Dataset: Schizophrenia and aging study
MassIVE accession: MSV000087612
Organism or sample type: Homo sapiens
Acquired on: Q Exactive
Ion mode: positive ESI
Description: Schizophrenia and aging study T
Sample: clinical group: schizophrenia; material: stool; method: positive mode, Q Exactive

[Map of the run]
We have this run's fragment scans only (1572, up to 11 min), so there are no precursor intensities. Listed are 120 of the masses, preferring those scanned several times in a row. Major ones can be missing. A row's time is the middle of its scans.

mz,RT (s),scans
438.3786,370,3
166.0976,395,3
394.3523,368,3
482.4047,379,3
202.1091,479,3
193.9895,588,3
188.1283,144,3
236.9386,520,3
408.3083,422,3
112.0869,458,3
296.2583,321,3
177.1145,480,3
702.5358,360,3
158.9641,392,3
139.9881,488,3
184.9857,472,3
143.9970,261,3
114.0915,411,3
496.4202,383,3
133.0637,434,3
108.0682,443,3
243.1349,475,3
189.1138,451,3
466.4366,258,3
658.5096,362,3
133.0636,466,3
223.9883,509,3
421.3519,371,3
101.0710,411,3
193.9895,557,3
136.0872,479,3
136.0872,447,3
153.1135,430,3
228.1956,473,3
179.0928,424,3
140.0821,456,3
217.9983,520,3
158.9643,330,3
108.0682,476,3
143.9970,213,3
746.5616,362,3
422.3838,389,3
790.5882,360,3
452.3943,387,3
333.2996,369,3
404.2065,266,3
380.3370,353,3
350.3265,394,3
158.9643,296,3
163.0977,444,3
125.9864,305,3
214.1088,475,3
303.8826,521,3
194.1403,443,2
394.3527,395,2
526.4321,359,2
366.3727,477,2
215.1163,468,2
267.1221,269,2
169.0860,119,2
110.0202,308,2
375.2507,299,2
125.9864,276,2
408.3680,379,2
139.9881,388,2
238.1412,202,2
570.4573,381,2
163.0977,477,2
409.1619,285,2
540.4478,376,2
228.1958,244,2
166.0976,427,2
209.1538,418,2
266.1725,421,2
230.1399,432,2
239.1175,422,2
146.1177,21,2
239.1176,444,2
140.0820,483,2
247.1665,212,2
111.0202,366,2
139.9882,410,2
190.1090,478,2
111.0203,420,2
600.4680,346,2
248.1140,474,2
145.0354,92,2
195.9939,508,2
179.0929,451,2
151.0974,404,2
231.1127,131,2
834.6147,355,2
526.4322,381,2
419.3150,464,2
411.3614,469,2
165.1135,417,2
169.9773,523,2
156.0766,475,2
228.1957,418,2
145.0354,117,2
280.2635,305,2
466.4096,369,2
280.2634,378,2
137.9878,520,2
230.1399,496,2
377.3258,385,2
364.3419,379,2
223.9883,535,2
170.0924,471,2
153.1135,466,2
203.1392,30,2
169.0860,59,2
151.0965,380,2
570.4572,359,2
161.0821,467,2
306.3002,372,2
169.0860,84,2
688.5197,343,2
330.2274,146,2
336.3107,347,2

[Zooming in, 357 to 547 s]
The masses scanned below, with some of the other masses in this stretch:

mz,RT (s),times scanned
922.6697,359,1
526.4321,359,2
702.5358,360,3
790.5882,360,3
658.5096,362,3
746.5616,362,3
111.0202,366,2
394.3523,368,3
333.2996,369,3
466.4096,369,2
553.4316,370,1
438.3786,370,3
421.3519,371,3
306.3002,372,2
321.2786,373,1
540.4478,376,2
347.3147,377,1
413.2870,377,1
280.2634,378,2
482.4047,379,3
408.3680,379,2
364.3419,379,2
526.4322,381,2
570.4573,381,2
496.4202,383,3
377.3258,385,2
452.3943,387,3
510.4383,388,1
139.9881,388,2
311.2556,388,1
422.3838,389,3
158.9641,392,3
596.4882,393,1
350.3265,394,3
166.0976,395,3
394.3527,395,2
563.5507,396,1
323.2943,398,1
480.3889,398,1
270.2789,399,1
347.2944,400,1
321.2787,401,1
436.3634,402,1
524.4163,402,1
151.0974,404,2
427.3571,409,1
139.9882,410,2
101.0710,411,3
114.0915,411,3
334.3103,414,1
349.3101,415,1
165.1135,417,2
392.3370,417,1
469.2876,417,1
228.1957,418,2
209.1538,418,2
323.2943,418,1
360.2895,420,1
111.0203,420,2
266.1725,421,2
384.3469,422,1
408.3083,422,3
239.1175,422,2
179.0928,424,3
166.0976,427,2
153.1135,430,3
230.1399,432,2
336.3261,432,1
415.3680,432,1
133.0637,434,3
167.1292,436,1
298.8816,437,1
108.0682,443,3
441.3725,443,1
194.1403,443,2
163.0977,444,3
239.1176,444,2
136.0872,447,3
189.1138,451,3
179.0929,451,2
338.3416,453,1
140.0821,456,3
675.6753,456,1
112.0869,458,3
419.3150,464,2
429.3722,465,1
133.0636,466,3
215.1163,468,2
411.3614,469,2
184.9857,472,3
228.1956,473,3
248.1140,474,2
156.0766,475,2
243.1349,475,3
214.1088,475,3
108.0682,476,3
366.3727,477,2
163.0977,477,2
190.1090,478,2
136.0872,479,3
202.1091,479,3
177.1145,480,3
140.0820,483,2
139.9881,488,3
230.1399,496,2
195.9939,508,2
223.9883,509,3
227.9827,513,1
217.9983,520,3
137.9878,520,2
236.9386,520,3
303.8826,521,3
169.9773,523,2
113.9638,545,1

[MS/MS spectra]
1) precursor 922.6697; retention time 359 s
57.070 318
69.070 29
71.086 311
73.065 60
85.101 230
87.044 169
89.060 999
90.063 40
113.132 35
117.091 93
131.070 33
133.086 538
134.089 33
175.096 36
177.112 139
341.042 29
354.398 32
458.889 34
Tentatively CCCCCCCCCCCCCOCCOCCOCCOCCOCCOCCOCCOCCOCCOCCOCCOCCOCCOCCOCCOCCO or a related isomer (C45H92O17, [M+NH4]+). Confidence 0.51.
Peaks:
  57.070: C4H9+
  71.086: C5H11+
  73.065: C4H9O+
  85.101: C6H13+
  87.044: C4H7O2+
  89.060: C4H9O2+
  117.091: C6H13O2+
  133.086: C6H13O3+
  177.112: C8H17O4+
Ranked candidates for C45H92O17 [M+NH4]+:
  CCCCCCCCCCCCCOCCOCCOCCOCCOCCOCCOCCOCCOCCOCCOCCOCCOCCOCCOCCOCCO (33%)
  CC(C)CCCCCCCCCCOCCOCCOCCOCCOCCOCCOCCOCCOCCOCCOCCOCCOCCOCCOCCOCCO (9%)
  something else (58%)

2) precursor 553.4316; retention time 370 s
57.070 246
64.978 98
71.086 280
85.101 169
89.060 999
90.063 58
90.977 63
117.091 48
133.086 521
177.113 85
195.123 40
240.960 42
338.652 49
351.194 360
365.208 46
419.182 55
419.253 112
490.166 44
Tentative composition C29H61O9+. Confidence 0.51.
Peaks:
  57.070: C4H9+
  71.086: C5H11+
  85.101: C6H13+
  89.060: C4H9O2+
  117.091: C6H13O2+
  133.086: C6H13O3+
  177.113: C8H17O4+
Ranked candidates for C29H60O9 [M+H]+:
  CCCCCCCCCCCCCOCCOCCOCCOCCOCCOCCOCCOCCO (22%)
  something else (78%)

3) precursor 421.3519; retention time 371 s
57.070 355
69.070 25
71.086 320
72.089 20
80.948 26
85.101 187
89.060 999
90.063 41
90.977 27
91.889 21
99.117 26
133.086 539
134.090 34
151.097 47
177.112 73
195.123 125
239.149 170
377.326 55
C23H49O6+; most likely C23H48O6 as [M+H]+. No structure assigned. Confidence 0.99. Class: Organooxygen compounds.
Peaks:
  57.070: C4H9+
  71.086: C5H11+
  85.101: C6H13+
  151.097: C6H15O4+
  195.123: C8H19O5+
  239.149: C10H23O6+ loss of C13H26
  377.326: C21H45O5+ loss of C2H4O
Ranked candidates for C23H48O6 [M+H]+:
  2-[2-[2-[2-(2-tridecoxyethoxy)ethoxy]ethoxy]ethoxy]ethanol, CCCCCCCCCCCCCOCCOCCOCCOCCOCCO (48%)
  something else (52%)

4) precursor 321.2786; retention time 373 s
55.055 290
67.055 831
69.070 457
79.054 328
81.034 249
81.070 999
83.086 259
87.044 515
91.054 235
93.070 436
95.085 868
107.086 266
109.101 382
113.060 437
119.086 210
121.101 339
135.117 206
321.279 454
The ion is C21H37O2+. Confidence 1.00.
Peaks:
  55.055: C4H7+
  67.055: C5H7+
  69.070: C5H9+
  79.054: C6H7+
  81.034: C5H5O+
  81.070: C6H9+
  83.086: C6H11+
  87.044: C4H7O2+
  91.054: C7H7+
  93.070: C7H9+
  95.085: C7H11+
  107.086: C8H11+
  109.101: C8H13+
  113.060: C6H9O2+
  119.086: C9H11+
  121.101: C9H13+
  135.117: C10H15+ loss of C11H22O2
  321.279: precursor

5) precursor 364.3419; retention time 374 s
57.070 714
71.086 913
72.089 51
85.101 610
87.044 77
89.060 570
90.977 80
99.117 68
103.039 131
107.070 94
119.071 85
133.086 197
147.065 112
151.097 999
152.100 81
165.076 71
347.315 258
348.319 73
C20H46NO4+; most likely C20H42O4 as [M+NH4]+. No structure assigned. Confidence 0.99. Class: Organooxygen compounds.
Peaks:
  57.070: C4H9+
  71.086: C5H11+
  85.101: C6H13+
  87.044: C4H7O2+
  99.117: C7H15+
  103.039: C4H7O3+
  107.070: C4H11O3+
  119.071: C5H11O3+
  151.097: C6H15O4+
  347.315: C20H43O4+ loss of NH3
Ranked candidates for C20H42O4 [M+NH4]+:
  2-[2-(2-tetradecoxyethoxy)ethoxy]ethanol, CCCCCCCCCCCCCCOCCOCCOCCO (44%)
  something else (56%)

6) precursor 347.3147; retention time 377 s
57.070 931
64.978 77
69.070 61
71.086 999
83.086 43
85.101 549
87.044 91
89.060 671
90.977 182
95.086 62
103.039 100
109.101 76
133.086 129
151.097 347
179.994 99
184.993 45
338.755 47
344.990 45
Comes out with scan 5, and the two masses fit one molecule, C20H42O4, as [M+NH4]+ there and [M+H]+ here. Tentatively 2-[2-(2-tetradecoxyethoxy)ethoxy]ethanol, CCCCCCCCCCCCCCOCCOCCOCCO or a related isomer (C20H42O4, [M+H]+). Confidence 0.68. Class: Organooxygen compounds.
Peaks:
  57.070: C4H9+
  69.070: C5H9+
  71.086: C5H11+
  83.086: C6H11+
  85.101: C6H13+
  87.044: C4H7O2+
  95.086: C7H11+
  103.039: C4H7O3+
  109.101: C8H13+
  151.097: C6H15O4+ loss of C14H28

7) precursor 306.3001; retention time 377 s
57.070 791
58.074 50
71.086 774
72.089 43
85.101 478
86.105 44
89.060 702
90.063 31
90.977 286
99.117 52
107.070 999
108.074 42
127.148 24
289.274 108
C17H40NO3+; most likely C17H36O3 as [M+NH4]+. No structure assigned. Confidence 0.98. Class: Organooxygen compounds.
Peaks:
  57.070: C4H9+
  71.086: C5H11+
  85.101: C6H13+
  99.117: C7H15+
  107.070: C4H11O3+ loss of C13H29N
  289.274: C17H37O3+ loss of NH3
Ranked candidates for C17H36O3 [M+NH4]+:
  2-(2-tridecoxyethoxy)ethanol, CCCCCCCCCCCCCOCCOCCO (17%)
  something else (83%)

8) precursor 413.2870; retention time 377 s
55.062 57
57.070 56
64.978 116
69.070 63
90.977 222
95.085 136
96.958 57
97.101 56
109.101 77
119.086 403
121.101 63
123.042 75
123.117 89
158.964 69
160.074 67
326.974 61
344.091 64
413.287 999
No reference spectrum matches. No formula scored well. Small ions: 123.117 C9H15+, 119.086 C9H11+, 109.101 C8H13+, 97.101 C7H13+, 95.085 C7H11+, 69.070 C5H9+, 57.070 C4H9+.

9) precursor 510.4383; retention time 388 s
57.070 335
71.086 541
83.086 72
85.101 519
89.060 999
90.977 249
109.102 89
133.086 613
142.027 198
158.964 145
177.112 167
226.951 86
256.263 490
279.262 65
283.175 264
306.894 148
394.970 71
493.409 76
The ion is C27H60NO7+. Confidence 0.99. Class: Organooxygen compounds.
Peaks:
  57.070: C4H9+
  71.086: C5H11+
  83.086: C6H11+
  85.101: C6H13+
  109.102: C8H13+
  256.263: C16H34NO+
  283.175: C12H27O7+
  493.409: C27H57O7+ loss of NH3

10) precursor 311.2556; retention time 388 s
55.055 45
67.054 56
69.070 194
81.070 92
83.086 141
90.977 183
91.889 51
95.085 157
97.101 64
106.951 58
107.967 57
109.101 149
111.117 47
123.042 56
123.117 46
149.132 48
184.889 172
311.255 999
C17H36NaO3+; most likely C17H36O3 as [M+Na]+. No structure assigned. Another ion of the same compound would help confirm this. Confidence 0.90.
Peaks:
  55.055: C4H7+
  67.054: C5H7+
  69.070: C5H9+
  81.070: C6H9+
  83.086: C6H11+
  95.085: C7H11+
  97.101: C7H13+
  109.101: C8H13+
  111.117: C8H15+
  123.117: C9H15+
  149.132: C11H17+
  311.255: precursor

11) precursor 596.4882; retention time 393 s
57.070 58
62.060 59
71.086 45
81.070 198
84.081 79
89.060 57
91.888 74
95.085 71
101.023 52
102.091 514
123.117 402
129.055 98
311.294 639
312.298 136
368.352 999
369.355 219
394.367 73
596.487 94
The ion is C35H66NO6+. Confidence 0.92.
Peaks:
  57.070: C4H9+
  62.060: C2H8NO+
  71.086: C5H11+
  81.070: C6H9+
  84.081: C5H10N+
  95.085: C7H11+
  101.023: C4H5O3+
  102.091: C5H12NO+
  123.117: C9H15+
  129.055: C6H9O3+
  311.294: C20H39O2+
  368.352: C23H46NO2+
  596.487: precursor

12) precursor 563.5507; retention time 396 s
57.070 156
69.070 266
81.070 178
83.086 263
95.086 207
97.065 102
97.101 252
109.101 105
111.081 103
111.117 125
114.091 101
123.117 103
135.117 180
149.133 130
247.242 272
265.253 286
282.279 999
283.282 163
The ion is C36H71N2O2+. Confidence 1.00. Class: Fatty Acyls.
Peaks:
  57.070: C4H9+
  69.070: C5H9+
  81.070: C6H9+
  83.086: C6H11+
  95.086: C7H11+
  97.065: C6H9O+
  97.101: C7H13+
  109.101: C8H13+
  111.081: C7H11O+
  111.117: C8H15+
  114.091: C6H12NO+
  123.117: C9H15+
  135.117: C10H15+
  149.133: C11H17+
  247.242: C18H31+
  265.253: C18H33O+
  282.279: C18H36NO+

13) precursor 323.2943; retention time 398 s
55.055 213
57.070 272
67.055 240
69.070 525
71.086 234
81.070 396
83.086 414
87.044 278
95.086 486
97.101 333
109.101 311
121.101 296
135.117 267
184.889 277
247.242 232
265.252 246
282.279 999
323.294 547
Tentative composition C21H39O2+. Confidence 0.84.
Peaks:
  55.055: C4H7+
  57.070: C4H9+
  67.055: C5H7+
  69.070: C5H9+
  71.086: C5H11+
  81.070: C6H9+
  83.086: C6H11+
  87.044: C4H7O2+
  95.086: C7H11+
  97.101: C7H13+
  109.101: C8H13+
  121.101: C9H13+
  135.117: C10H15+ loss of C11H24O2
  247.242: C18H31+ loss of C3H8O2
  265.252: C18H33O+ loss of C3H6O
  323.294: precursor

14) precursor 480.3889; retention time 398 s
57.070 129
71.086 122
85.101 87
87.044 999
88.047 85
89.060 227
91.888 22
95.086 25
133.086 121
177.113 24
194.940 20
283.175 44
Tentatively CCCCCCCCCCCCCOCCOCCOCCOCCOCCOC(C)=O or a related isomer (C25H50O7, [M+NH4]+). Confidence 0.68.
Peaks:
  57.070: C4H9+
  71.086: C5H11+
  85.101: C6H13+
  87.044: C4H7O2+
  283.175: C12H27O7+ loss of C13H27N

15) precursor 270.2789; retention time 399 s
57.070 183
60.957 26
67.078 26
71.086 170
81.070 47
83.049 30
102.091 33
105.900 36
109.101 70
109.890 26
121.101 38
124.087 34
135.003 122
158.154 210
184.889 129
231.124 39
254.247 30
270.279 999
C17H36NO+; most likely C17H35NO as [M+H]+. No structure assigned. Confidence 0.93.
Peaks:
  57.070: C4H9+
  71.086: C5H11+ loss of C12H25NO
  81.070: C6H9+
  83.049: C5H7O+
  102.091: C5H12NO+ loss of C12H24
  109.101: C8H13+
  121.101: C9H13+
  158.154: C9H20NO+ loss of C8H16
  270.279: precursor
Ranked candidates for C17H35NO [M+H]+:
  N-octylnonanamide, CCCCCCCCNC(=O)CCCCCCCC (14%)
  N,N-bis(2-ethylhexyl)formamide, CCCCC(CC)CN(C=O)CC(CC)CCCC (12%)
  N,N-dioctylformamide, CCCCCCCCN(C=O)CCCCCCCC (4%)
  7-methyl-N-octyloctanamide, CCCCCCCCNC(=O)CCCCCC(C)C (4%)
  something else (66%)

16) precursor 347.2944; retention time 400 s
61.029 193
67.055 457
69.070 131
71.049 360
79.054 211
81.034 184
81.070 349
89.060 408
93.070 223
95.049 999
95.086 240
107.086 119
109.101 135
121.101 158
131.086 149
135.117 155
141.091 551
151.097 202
Tentative composition C23H39O2+. Confidence 0.81.
Peaks:
  61.029: C2H5O2+
  67.055: C5H7+
  69.070: C5H9+
  71.049: C4H7O+
  79.054: C6H7+
  81.034: C5H5O+
  81.070: C6H9+
  93.070: C7H9+
  95.049: C6H7O+
  95.086: C7H11+
  107.086: C8H11+
  109.101: C8H13+
  121.101: C9H13+
  131.086: C10H11+
  135.117: C10H15+
  141.091: C8H13O2+

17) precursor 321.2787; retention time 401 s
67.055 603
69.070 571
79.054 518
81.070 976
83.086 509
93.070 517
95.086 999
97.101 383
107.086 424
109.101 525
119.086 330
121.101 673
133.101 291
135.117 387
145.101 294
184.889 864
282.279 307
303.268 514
The ion is C21H37O2+. Confidence 1.00.
Peaks:
  67.055: C5H7+
  69.070: C5H9+
  79.054: C6H7+
  81.070: C6H9+
  83.086: C6H11+
  93.070: C7H9+
  95.086: C7H11+
  97.101: C7H13+
  107.086: C8H11+
  109.101: C8H13+
  119.086: C9H11+
  121.101: C9H13+
  133.101: C10H13+ loss of C11H24O2
  135.117: C10H15+ loss of C11H22O2
  145.101: C11H13+
  303.268: C21H35O+ loss of H2O

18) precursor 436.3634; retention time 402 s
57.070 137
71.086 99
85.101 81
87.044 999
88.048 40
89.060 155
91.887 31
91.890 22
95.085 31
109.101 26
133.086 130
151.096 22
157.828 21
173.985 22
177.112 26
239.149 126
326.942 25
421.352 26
C23H50NO6+; most likely C23H46O6 as [M+NH4]+. No structure assigned. Confidence 0.82.
Peaks:
  57.070: C4H9+
  71.086: C5H11+
  85.101: C6H13+
  87.044: C4H7O2+
  239.149: C10H23O6+ loss of C13H27N
Ranked candidates for C23H46O6 [M+NH4]+:
  2-[2-[2-(2-tridecoxyethoxy)ethoxy]ethoxy]ethyl acetate, CCCCCCCCCCCCCOCCOCCOCCOCCOC(C)=O (48%)
  something else (52%)

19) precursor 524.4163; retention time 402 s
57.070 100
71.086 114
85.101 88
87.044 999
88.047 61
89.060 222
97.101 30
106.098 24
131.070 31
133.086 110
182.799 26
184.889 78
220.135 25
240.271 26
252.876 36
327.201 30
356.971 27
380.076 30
Tentative composition C27H58NO8+. The call may need more than this one scan. Confidence 0.51.
Peaks:
  57.070: C4H9+
  71.086: C5H11+
  85.101: C6H13+
  87.044: C4H7O2+

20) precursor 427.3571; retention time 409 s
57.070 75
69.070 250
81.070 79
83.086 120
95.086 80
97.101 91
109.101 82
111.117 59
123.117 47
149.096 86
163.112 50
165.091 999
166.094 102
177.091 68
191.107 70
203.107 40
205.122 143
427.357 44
The ion is C29H47O2+. Confidence 0.99. Class: Prenol lipids.
Peaks:
  57.070: C4H9+
  69.070: C5H9+
  81.070: C6H9+
  83.086: C6H11+
  95.086: C7H11+
  97.101: C7H13+
  109.101: C8H13+
  111.117: C8H15+
  123.117: C9H15+
  149.096: C10H13O+
  163.112: C11H15O+
  165.091: C10H13O2+
  177.091: C11H13O2+
  191.107: C12H15O2+
  203.107: C13H15O2+
  205.122: C13H17O2+
  427.357: precursor

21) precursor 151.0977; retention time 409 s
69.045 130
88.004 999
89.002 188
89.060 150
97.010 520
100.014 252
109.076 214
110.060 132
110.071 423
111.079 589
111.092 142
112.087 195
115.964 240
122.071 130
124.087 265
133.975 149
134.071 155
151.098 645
The ion is C7H11N4+. This scan alone may not settle the call.

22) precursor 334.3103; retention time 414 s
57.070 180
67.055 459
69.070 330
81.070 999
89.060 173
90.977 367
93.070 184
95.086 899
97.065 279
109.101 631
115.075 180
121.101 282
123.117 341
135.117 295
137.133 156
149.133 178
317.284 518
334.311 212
The ion is C22H40NO+. Confidence 1.00.
Peaks:
  57.070: C4H9+
  67.055: C5H7+
  69.070: C5H9+
  81.070: C6H9+
  93.070: C7H9+
  95.086: C7H11+
  97.065: C6H9O+
  109.101: C8H13+
  121.101: C9H13+
  123.117: C9H15+
  135.117: C10H15+ loss of C12H25NO
  137.133: C10H17+ loss of C12H23NO
  149.133: C11H17+ loss of C11H23NO
  317.284: C22H37O+ loss of NH3
  334.311: precursor

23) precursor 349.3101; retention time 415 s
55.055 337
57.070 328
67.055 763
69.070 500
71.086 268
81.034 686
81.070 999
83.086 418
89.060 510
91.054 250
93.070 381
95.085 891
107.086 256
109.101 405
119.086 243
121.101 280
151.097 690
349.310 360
The ion is C23H41O2+. Confidence 0.99. Class: Fatty Acyls.
Peaks:
  55.055: C4H7+
  57.070: C4H9+
  67.055: C5H7+
  69.070: C5H9+
  71.086: C5H11+
  81.034: C5H5O+
  81.070: C6H9+
  83.086: C6H11+
  91.054: C7H7+
  93.070: C7H9+
  95.085: C7H11+
  107.086: C8H11+
  109.101: C8H13+
  119.086: C9H11+
  121.101: C9H13+
  349.310: precursor

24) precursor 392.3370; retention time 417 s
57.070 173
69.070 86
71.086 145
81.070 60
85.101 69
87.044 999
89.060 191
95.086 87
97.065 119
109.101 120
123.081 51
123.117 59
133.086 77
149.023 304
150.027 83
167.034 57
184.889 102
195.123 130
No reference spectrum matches. No formula scored well. Small ions: 133.086 C6H13O3+, 123.117 C9H15+, 123.081 C8H11O+, 109.101 C8H13+, 97.065 C6H9O+, 95.086 C7H11+, 89.060 C4H9O2+, 87.044 C4H7O2+, 85.101 C6H13+, 81.070 C6H9+, 71.086 C5H11+, 69.070 C5H9+, 57.070 C4H9+. Possible markers: 89.060 (polyethylene glycol unit).

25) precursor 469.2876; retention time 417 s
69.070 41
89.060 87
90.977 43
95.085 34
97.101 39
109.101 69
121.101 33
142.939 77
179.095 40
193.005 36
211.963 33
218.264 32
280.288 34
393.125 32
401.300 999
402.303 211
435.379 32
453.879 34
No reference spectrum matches. No formula scored well. Small ions: 109.101 C8H13+, 89.060 C4H9O2+.

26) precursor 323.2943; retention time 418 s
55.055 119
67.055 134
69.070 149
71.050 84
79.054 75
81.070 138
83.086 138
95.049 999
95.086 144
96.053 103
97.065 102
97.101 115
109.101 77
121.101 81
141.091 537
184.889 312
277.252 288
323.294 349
C21H39O2+; most likely C21H38O2 as [M+H]+. No structure assigned. Confidence 0.84.
Peaks:
  55.055: C4H7+
  67.055: C5H7+
  69.070: C5H9+
  71.050: C4H7O+
  79.054: C6H7+
  81.070: C6H9+
  83.086: C6H11+
  95.049: C6H7O+
  95.086: C7H11+
  97.065: C6H9O+
  97.101: C7H13+
  109.101: C8H13+
  121.101: C9H13+
  141.091: C8H13O2+ loss of C13H26
  277.252: C19H33O+ loss of C2H6O
  323.294: precursor

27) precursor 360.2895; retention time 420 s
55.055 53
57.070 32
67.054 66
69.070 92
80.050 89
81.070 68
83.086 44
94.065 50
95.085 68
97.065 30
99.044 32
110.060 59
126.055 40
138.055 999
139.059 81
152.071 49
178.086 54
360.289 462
The ion is C23H38NO2+. Confidence 0.99.
Peaks:
  55.055: C4H7+
  67.054: C5H7+
  69.070: C5H9+
  80.050: C5H6N+
  81.070: C6H9+
  83.086: C6H11+
  94.065: C6H8N+
  95.085: C7H11+
  110.060: C6H8NO+
  126.055: C6H8NO2+
  138.055: C7H8NO2+
  152.071: C8H10NO2+
  178.086: C10H12NO2+ loss of C13H26
  360.289: precursor

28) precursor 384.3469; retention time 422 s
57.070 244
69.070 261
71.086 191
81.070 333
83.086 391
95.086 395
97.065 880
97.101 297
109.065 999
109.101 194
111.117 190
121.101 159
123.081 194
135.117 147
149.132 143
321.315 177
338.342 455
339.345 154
C23H46NO3+; most likely C23H45NO3 as [M+H]+. No structure assigned. Confidence 0.98.
Peaks:
  57.070: C4H9+
  69.070: C5H9+
  71.086: C5H11+
  81.070: C6H9+
  83.086: C6H11+
  95.086: C7H11+
  97.065: C6H9O+
  97.101: C7H13+
  109.065: C7H9O+
  109.101: C8H13+
  111.117: C8H15+
  121.101: C9H13+
  123.081: C8H11O+
  135.117: C10H15+
  149.132: C11H17+
  321.315: C22H41O+ loss of CH5NO2
  338.342: C22H44NO+ loss of CH2O2
Ranked candidates for C23H45NO3 [M+H]+:
  23-amino-23-oxotricosanoic acid, NC(=O)CCCCCCCCCCCCCCCCCCCCCC(=O)O (10%)
  something else (90%)

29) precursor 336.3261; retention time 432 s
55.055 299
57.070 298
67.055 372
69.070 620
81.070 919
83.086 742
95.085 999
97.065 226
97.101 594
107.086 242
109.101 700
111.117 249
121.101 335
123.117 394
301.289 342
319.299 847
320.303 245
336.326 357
C22H42NO+; most likely C22H41NO as [M+H]+. No structure assigned. Confidence 0.92.
Peaks:
  55.055: C4H7+
  57.070: C4H9+
  67.055: C5H7+
  69.070: C5H9+
  81.070: C6H9+
  83.086: C6H11+
  95.085: C7H11+
  97.065: C6H9O+
  97.101: C7H13+
  107.086: C8H11+
  109.101: C8H13+
  111.117: C8H15+
  121.101: C9H13+
  123.117: C9H15+
  301.289: C22H37+ loss of H2O + NH3
  319.299: C22H39O+ loss of NH3
  336.326: precursor

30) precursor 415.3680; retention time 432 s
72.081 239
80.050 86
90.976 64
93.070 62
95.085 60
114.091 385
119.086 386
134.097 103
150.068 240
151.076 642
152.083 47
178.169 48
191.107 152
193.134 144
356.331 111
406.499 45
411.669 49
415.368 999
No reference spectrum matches. No formula scored well. Small ions: 151.076 C9H11O2+, 134.097 C9H12N+, 119.086 C9H11+, 114.091 C6H12NO+, 95.085 C7H11+, 93.070 C7H9+, 80.050 C5H6N+, 72.081 C4H10N+.

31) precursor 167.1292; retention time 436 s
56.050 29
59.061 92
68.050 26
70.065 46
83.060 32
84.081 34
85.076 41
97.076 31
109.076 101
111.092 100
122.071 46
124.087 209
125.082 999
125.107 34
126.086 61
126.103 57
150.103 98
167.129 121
The ion is C8H15N4+. Confidence 1.00.
Peaks:
  59.061: C2H7N2+ loss of C6H8N2
  70.065: C4H8N+ loss of C4H7N3
  85.076: C4H9N2+ loss of C4H6N2
  109.076: C6H9N2+ loss of C2H6N2
  111.092: C6H11N2+ loss of C2H4N2
  122.071: C6H8N3+ loss of C2H7N
  124.087: C6H10N3+ loss of C2H5N
  125.082: C5H9N4+ loss of C3H6
  126.103: C6H12N3+ loss of C2H3N
  150.103: C8H12N3+ loss of NH3
  167.129: precursor

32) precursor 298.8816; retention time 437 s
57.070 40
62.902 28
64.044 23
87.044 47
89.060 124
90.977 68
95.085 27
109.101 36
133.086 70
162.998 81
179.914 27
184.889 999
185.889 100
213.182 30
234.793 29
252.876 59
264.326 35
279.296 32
Likely inorganic or metal-containing ion. Confidence 0.80.

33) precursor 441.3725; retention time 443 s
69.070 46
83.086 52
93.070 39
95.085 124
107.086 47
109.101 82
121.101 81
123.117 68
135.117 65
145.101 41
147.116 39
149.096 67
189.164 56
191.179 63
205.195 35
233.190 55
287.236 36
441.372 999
Likely 11-oxo-alpha-amyrin, CC1CCC2(C)CCC3(C)C(=CC(=O)C4C5(C)CCC(O)C(C)(C)C5CCC43C)C2C1C or a close isomer (C30H48O2, [M+H]+). Confidence 0.74. Class: Prenol lipids.
Peaks:
  69.070: C5H9+
  83.086: C6H11+
  93.070: C7H9+
  95.085: C7H11+
  107.086: C8H11+
  109.101: C8H13+
  121.101: C9H13+
  123.117: C9H15+
  135.117: C10H15+
  145.101: C11H13+
  147.116: C11H15+
  149.096: C10H13O+
  189.164: C14H21+
  191.179: C14H23+
  205.195: C15H25+
  233.190: C16H25O+
  287.236: C20H31O+ loss of C10H18O
  441.372: precursor
Ranked candidates for C30H48O2 [M+H]+:
  11-oxo-alpha-amyrin, CC1CCC2(C)CCC3(C)C(=CC(=O)C4C5(C)CCC(O)C(C)(C)C5CCC43C)C2C1C (29%)
  11-oxo-beta-amyrin, CC1(C)CCC2(C)CCC3(C)C(=CC(=O)C4C5(C)CCC(O)C(C)(C)C5CCC43C)C2C1 (19%)
  CC1(C)CCC2(C)CCC3(C)C(C(=O)C=C4C5(C)CCC(O)C(C)(C)C5CCC43C)C2C1 (4%)
  something else (48%)

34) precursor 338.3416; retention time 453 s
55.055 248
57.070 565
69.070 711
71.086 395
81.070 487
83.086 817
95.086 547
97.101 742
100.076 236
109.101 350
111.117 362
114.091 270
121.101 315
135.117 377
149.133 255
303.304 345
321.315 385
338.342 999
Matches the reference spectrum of FA 22:1 amide: C22H43NO, ion [M+H]+. The chain is known only by its carbons and double bonds. (fatty acid amide).
Peaks:
  55.055: C4H7+
  57.070: C4H9+
  69.070: C5H9+
  71.086: C5H11+
  81.070: C6H9+
  83.086: C6H11+
  95.086: C7H11+
  97.101: C7H13+
  100.076: C5H10NO+
  109.101: C8H13+
  111.117: C8H15+
  114.091: C6H12NO+
  121.101: C9H13+
  135.117: C10H15+
  149.133: C11H17+
  303.304: C22H39+ loss of H2O + NH3
  321.315: C22H41O+ loss of NH3
  338.342: precursor

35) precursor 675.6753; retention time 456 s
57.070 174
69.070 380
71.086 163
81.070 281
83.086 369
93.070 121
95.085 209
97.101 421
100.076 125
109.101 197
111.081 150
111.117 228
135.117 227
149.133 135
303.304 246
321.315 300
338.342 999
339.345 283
Comes out with scan 34, and the two masses fit one molecule, C22H43NO, as [M+H]+ there and [2M+H]+ here. So this ion is probably C44H87N2O2+.
Peaks:
  57.070: C4H9+
  69.070: C5H9+
  71.086: C5H11+
  81.070: C6H9+
  83.086: C6H11+
  93.070: C7H9+
  95.085: C7H11+
  97.101: C7H13+
  100.076: C5H10NO+
  109.101: C8H13+
  111.081: C7H11O+
  111.117: C8H15+
  135.117: C10H15+
  149.133: C11H17+
  303.304: C22H39+
  321.315: C22H41O+
  338.342: C22H44NO+

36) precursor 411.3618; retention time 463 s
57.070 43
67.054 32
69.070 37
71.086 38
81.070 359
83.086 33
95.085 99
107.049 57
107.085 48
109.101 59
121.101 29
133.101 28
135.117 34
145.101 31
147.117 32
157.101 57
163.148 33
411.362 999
C29H47O+; most likely C29H46O as [M+H]+. No structure assigned. Confidence 0.84. Class: Steroids and steroid derivatives.
Peaks:
  57.070: C4H9+
  67.054: C5H7+
  69.070: C5H9+
  71.086: C5H11+
  81.070: C6H9+
  83.086: C6H11+
  95.085: C7H11+
  107.049: C7H7O+
  107.085: C8H11+
  109.101: C8H13+
  121.101: C9H13+
  133.101: C10H13+
  135.117: C10H15+
  145.101: C11H13+
  147.117: C11H15+
  157.101: C12H13+
  163.148: C12H19+
  411.362: precursor
Ranked candidates:
  Stigmasta-3,5-dien-7-one, CCC(CCC(C)C1CCC2C3C(=O)C=C4C=CCCC4(C)C3CCC12C)C(C)C as [M+H]+ (44%)
  CCC(CCC(C)C1CCC2C3=CC=C4CC(O)C=CC4(C)C3CCC21C)C(C)C as [M+H]+ (6%)
  CCC(CCC(C)C1CCC2C3C(=O)C=C4CC(O)CCC4(C)C3CCC12C)C(C)C as [M+H-H2O]+ (5%)
  CCC(CCC(C)C1CCC2C3CC(=O)C4=CC=CCC4(C)C3CCC12C)C(C)C as [M+H]+ (4%)
  something else (41%)

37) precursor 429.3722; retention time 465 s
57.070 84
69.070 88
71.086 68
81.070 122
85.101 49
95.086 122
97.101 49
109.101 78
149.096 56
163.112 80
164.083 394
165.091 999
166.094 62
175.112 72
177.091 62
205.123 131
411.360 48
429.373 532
C29H49O2+; most likely C29H48O2 as [M+H]+. No structure assigned. Confidence 0.75. Class: Prenol lipids.
Peaks:
  57.070: C4H9+
  69.070: C5H9+
  71.086: C5H11+
  81.070: C6H9+
  85.101: C6H13+
  95.086: C7H11+
  97.101: C7H13+
  109.101: C8H13+
  149.096: C10H13O+
  163.112: C11H15O+
  164.083: C10H12O2+•
  165.091: C10H13O2+
  175.112: C12H15O+
  177.091: C11H13O2+
  205.123: C13H17O2+
  429.373: precursor
Ranked candidates for C29H48O2 [M+H]+:
  CC(=CCCC(C)CCCC1(C)CCc2c(C)c(O)c(C)c(C)c2O1)CCCC(C)C (36%)
  Cc1c(C)c2c(c(C)c1O)CCC(C)(CCCC(C)CCCC(C)CCC1CC1C)O2 (4%)
  something else (60%)

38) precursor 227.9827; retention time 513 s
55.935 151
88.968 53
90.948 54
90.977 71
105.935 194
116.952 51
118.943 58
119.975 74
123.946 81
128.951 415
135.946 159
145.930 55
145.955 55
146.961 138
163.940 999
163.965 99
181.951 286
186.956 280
Likely inorganic or metal-containing ion. Confidence 0.80.

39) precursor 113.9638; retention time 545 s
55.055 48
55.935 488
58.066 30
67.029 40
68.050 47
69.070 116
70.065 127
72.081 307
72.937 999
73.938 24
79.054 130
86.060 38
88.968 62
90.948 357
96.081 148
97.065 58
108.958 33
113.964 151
Probably not a sample metabolite as such: iron adduct ion, FeC2H4NO+. Confidence 0.97.

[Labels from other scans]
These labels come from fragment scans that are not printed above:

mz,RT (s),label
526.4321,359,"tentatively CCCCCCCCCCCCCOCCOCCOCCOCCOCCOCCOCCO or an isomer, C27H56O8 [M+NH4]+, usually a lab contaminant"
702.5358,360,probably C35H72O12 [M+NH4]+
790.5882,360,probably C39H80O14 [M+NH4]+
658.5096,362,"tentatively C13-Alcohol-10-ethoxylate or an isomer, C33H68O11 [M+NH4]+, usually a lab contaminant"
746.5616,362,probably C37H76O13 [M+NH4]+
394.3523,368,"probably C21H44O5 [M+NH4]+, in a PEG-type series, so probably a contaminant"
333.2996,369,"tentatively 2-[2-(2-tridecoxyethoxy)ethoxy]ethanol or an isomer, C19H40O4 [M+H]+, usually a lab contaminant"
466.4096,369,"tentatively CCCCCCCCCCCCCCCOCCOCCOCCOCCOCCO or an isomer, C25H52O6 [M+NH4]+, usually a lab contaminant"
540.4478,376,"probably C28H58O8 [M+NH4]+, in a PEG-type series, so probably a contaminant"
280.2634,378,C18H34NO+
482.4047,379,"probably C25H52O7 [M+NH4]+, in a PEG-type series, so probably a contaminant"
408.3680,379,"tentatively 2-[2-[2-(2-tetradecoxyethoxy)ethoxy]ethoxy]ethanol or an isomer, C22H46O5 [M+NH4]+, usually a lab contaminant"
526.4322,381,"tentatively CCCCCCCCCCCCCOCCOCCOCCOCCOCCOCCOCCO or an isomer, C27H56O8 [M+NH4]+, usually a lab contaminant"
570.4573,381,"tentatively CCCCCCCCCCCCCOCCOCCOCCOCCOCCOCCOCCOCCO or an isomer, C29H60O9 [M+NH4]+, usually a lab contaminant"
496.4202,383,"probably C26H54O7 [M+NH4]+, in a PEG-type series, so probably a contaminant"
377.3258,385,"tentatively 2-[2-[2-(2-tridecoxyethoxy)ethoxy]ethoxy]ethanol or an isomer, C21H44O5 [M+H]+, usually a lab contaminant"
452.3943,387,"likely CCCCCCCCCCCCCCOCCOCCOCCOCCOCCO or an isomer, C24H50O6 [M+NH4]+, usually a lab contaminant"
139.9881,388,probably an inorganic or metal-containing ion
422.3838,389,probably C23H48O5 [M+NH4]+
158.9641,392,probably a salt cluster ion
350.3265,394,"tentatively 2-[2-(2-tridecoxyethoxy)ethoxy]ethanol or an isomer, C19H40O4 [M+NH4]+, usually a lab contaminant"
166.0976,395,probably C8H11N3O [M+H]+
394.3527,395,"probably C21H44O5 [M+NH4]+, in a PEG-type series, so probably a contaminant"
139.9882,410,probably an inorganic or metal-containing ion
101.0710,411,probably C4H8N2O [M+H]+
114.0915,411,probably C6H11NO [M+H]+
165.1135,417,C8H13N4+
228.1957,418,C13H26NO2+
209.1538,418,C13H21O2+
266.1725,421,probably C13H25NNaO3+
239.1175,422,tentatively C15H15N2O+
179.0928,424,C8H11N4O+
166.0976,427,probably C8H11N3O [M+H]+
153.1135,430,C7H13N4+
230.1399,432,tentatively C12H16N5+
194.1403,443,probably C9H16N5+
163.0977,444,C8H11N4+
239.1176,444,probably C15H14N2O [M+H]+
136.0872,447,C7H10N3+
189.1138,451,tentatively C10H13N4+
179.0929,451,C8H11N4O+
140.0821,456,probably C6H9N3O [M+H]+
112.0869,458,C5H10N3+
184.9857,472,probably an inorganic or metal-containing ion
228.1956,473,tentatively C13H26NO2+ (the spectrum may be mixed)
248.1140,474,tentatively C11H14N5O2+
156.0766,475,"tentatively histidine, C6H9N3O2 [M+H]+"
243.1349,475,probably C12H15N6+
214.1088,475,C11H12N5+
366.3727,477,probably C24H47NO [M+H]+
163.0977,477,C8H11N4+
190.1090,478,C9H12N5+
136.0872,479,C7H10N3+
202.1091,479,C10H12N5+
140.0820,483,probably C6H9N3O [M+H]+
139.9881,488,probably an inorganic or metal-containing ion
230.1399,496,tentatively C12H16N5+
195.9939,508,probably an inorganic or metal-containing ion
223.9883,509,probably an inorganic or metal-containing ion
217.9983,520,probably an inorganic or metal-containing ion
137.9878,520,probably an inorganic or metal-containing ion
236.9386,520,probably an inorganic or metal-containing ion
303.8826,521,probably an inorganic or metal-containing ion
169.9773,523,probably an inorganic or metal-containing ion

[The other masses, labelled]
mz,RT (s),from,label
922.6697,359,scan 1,"tentatively CCCCCCCCCCCCCOCCOCCOCCOCCOCCOCCOCCOCCOCCOCCOCCOCCOCCOCCOCCOCCO or an isomer, C45H92O17 [M+NH4]+, usually a lab contaminant"
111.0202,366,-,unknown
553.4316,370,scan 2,"tentatively C29H61O9+, in a PEG-type series, so probably a contaminant"
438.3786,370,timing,"probably [M+NH4]+ of the molecule that gives 421.3519 (C23H48O6), in a PEG-type series, so probably a contaminant"
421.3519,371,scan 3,"probably C23H48O6 [M+H]+, in a PEG-type series, so probably a contaminant"
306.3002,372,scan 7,"probably C17H36O3 [M+NH4]+, in a PEG-type series, so probably a contaminant"
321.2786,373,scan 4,C21H37O2+
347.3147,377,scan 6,"tentatively 2-[2-(2-tetradecoxyethoxy)ethoxy]ethanol or an isomer, C20H42O4 [M+H]+, usually a lab contaminant"
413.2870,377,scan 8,unknown
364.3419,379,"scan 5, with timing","probably [M+NH4]+ of the molecule that gives 347.3147 (tentatively 2-[2-(2-tetradecoxyethoxy)ethoxy]ethanol or an isomer), usually a lab contaminant"
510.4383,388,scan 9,C27H60NO7+
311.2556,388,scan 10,probably C17H36O3 [M+Na]+
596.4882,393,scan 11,C35H66NO6+
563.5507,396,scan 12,C36H71N2O2+
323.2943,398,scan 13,tentatively C21H39O2+
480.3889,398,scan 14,"tentatively CCCCCCCCCCCCCOCCOCCOCCOCCOCCOC(C)=O or an isomer, C25H50O7 [M+NH4]+, usually a lab contaminant"
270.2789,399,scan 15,probably C17H35NO [M+H]+
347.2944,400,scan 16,tentatively C23H39O2+
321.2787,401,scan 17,C21H37O2+
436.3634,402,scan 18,probably C23H46O6 [M+NH4]+
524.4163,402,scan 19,tentatively C27H58NO8+
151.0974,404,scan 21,probably C7H11N4+
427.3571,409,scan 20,C29H47O2+
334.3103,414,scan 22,C22H40NO+
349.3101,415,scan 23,C23H41O2+
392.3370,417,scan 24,unknown
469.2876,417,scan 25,unknown
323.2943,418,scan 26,probably C21H38O2 [M+H]+
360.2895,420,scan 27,C23H38NO2+
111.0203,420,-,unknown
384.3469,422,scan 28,probably C23H45NO3 [M+H]+
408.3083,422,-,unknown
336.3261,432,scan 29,probably C22H41NO [M+H]+
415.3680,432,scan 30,unknown
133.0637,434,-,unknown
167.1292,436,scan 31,C8H15N4+
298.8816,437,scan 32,probably an inorganic or metal-containing ion
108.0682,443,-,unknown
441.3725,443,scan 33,"likely 11-oxo-alpha-amyrin or an isomer, C30H48O2 [M+H]+"
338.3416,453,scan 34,"putatively FA 22:1 amide, C22H43NO [M+H]+, usually a lab contaminant"
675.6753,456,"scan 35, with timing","probably [2M+H]+ of the molecule that gives 338.3416 (putatively FA 22:1 amide), usually a lab contaminant"
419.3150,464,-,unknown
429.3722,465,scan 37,probably C29H48O2 [M+H]+
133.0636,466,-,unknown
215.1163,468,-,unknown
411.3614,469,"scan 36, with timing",probably [M+H-H2O]+ of the molecule that gives 429.3722 (C29H48O2)
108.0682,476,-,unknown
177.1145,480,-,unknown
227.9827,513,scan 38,probably an inorganic or metal-containing ion
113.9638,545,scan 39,probably an iron adduct ion

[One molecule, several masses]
- At 371 s, 2 masses probably come from one molecule, C23H48O6, in a PEG-type series, so probably a contaminant: 421.3519 [M+H]+ and 438.3786 [M+NH4]+.
- At 377 s, 2 masses probably come from one molecule, tentatively 2-[2-(2-tetradecoxyethoxy)ethoxy]ethanol or an isomer (C20H42O4), usually a lab contaminant: 347.3147 [M+H]+ and 364.3419 [M+NH4]+.
- At 453 s, 2 masses probably come from one molecule, putatively FA 22:1 amide (C22H43NO), usually a lab contaminant: 338.3416 [M+H]+ and 675.6753 [2M+H]+.
- At 465 s, 2 masses probably come from one molecule, C29H48O2: 429.3722 [M+H]+ and 411.3614 [M+H-H2O]+.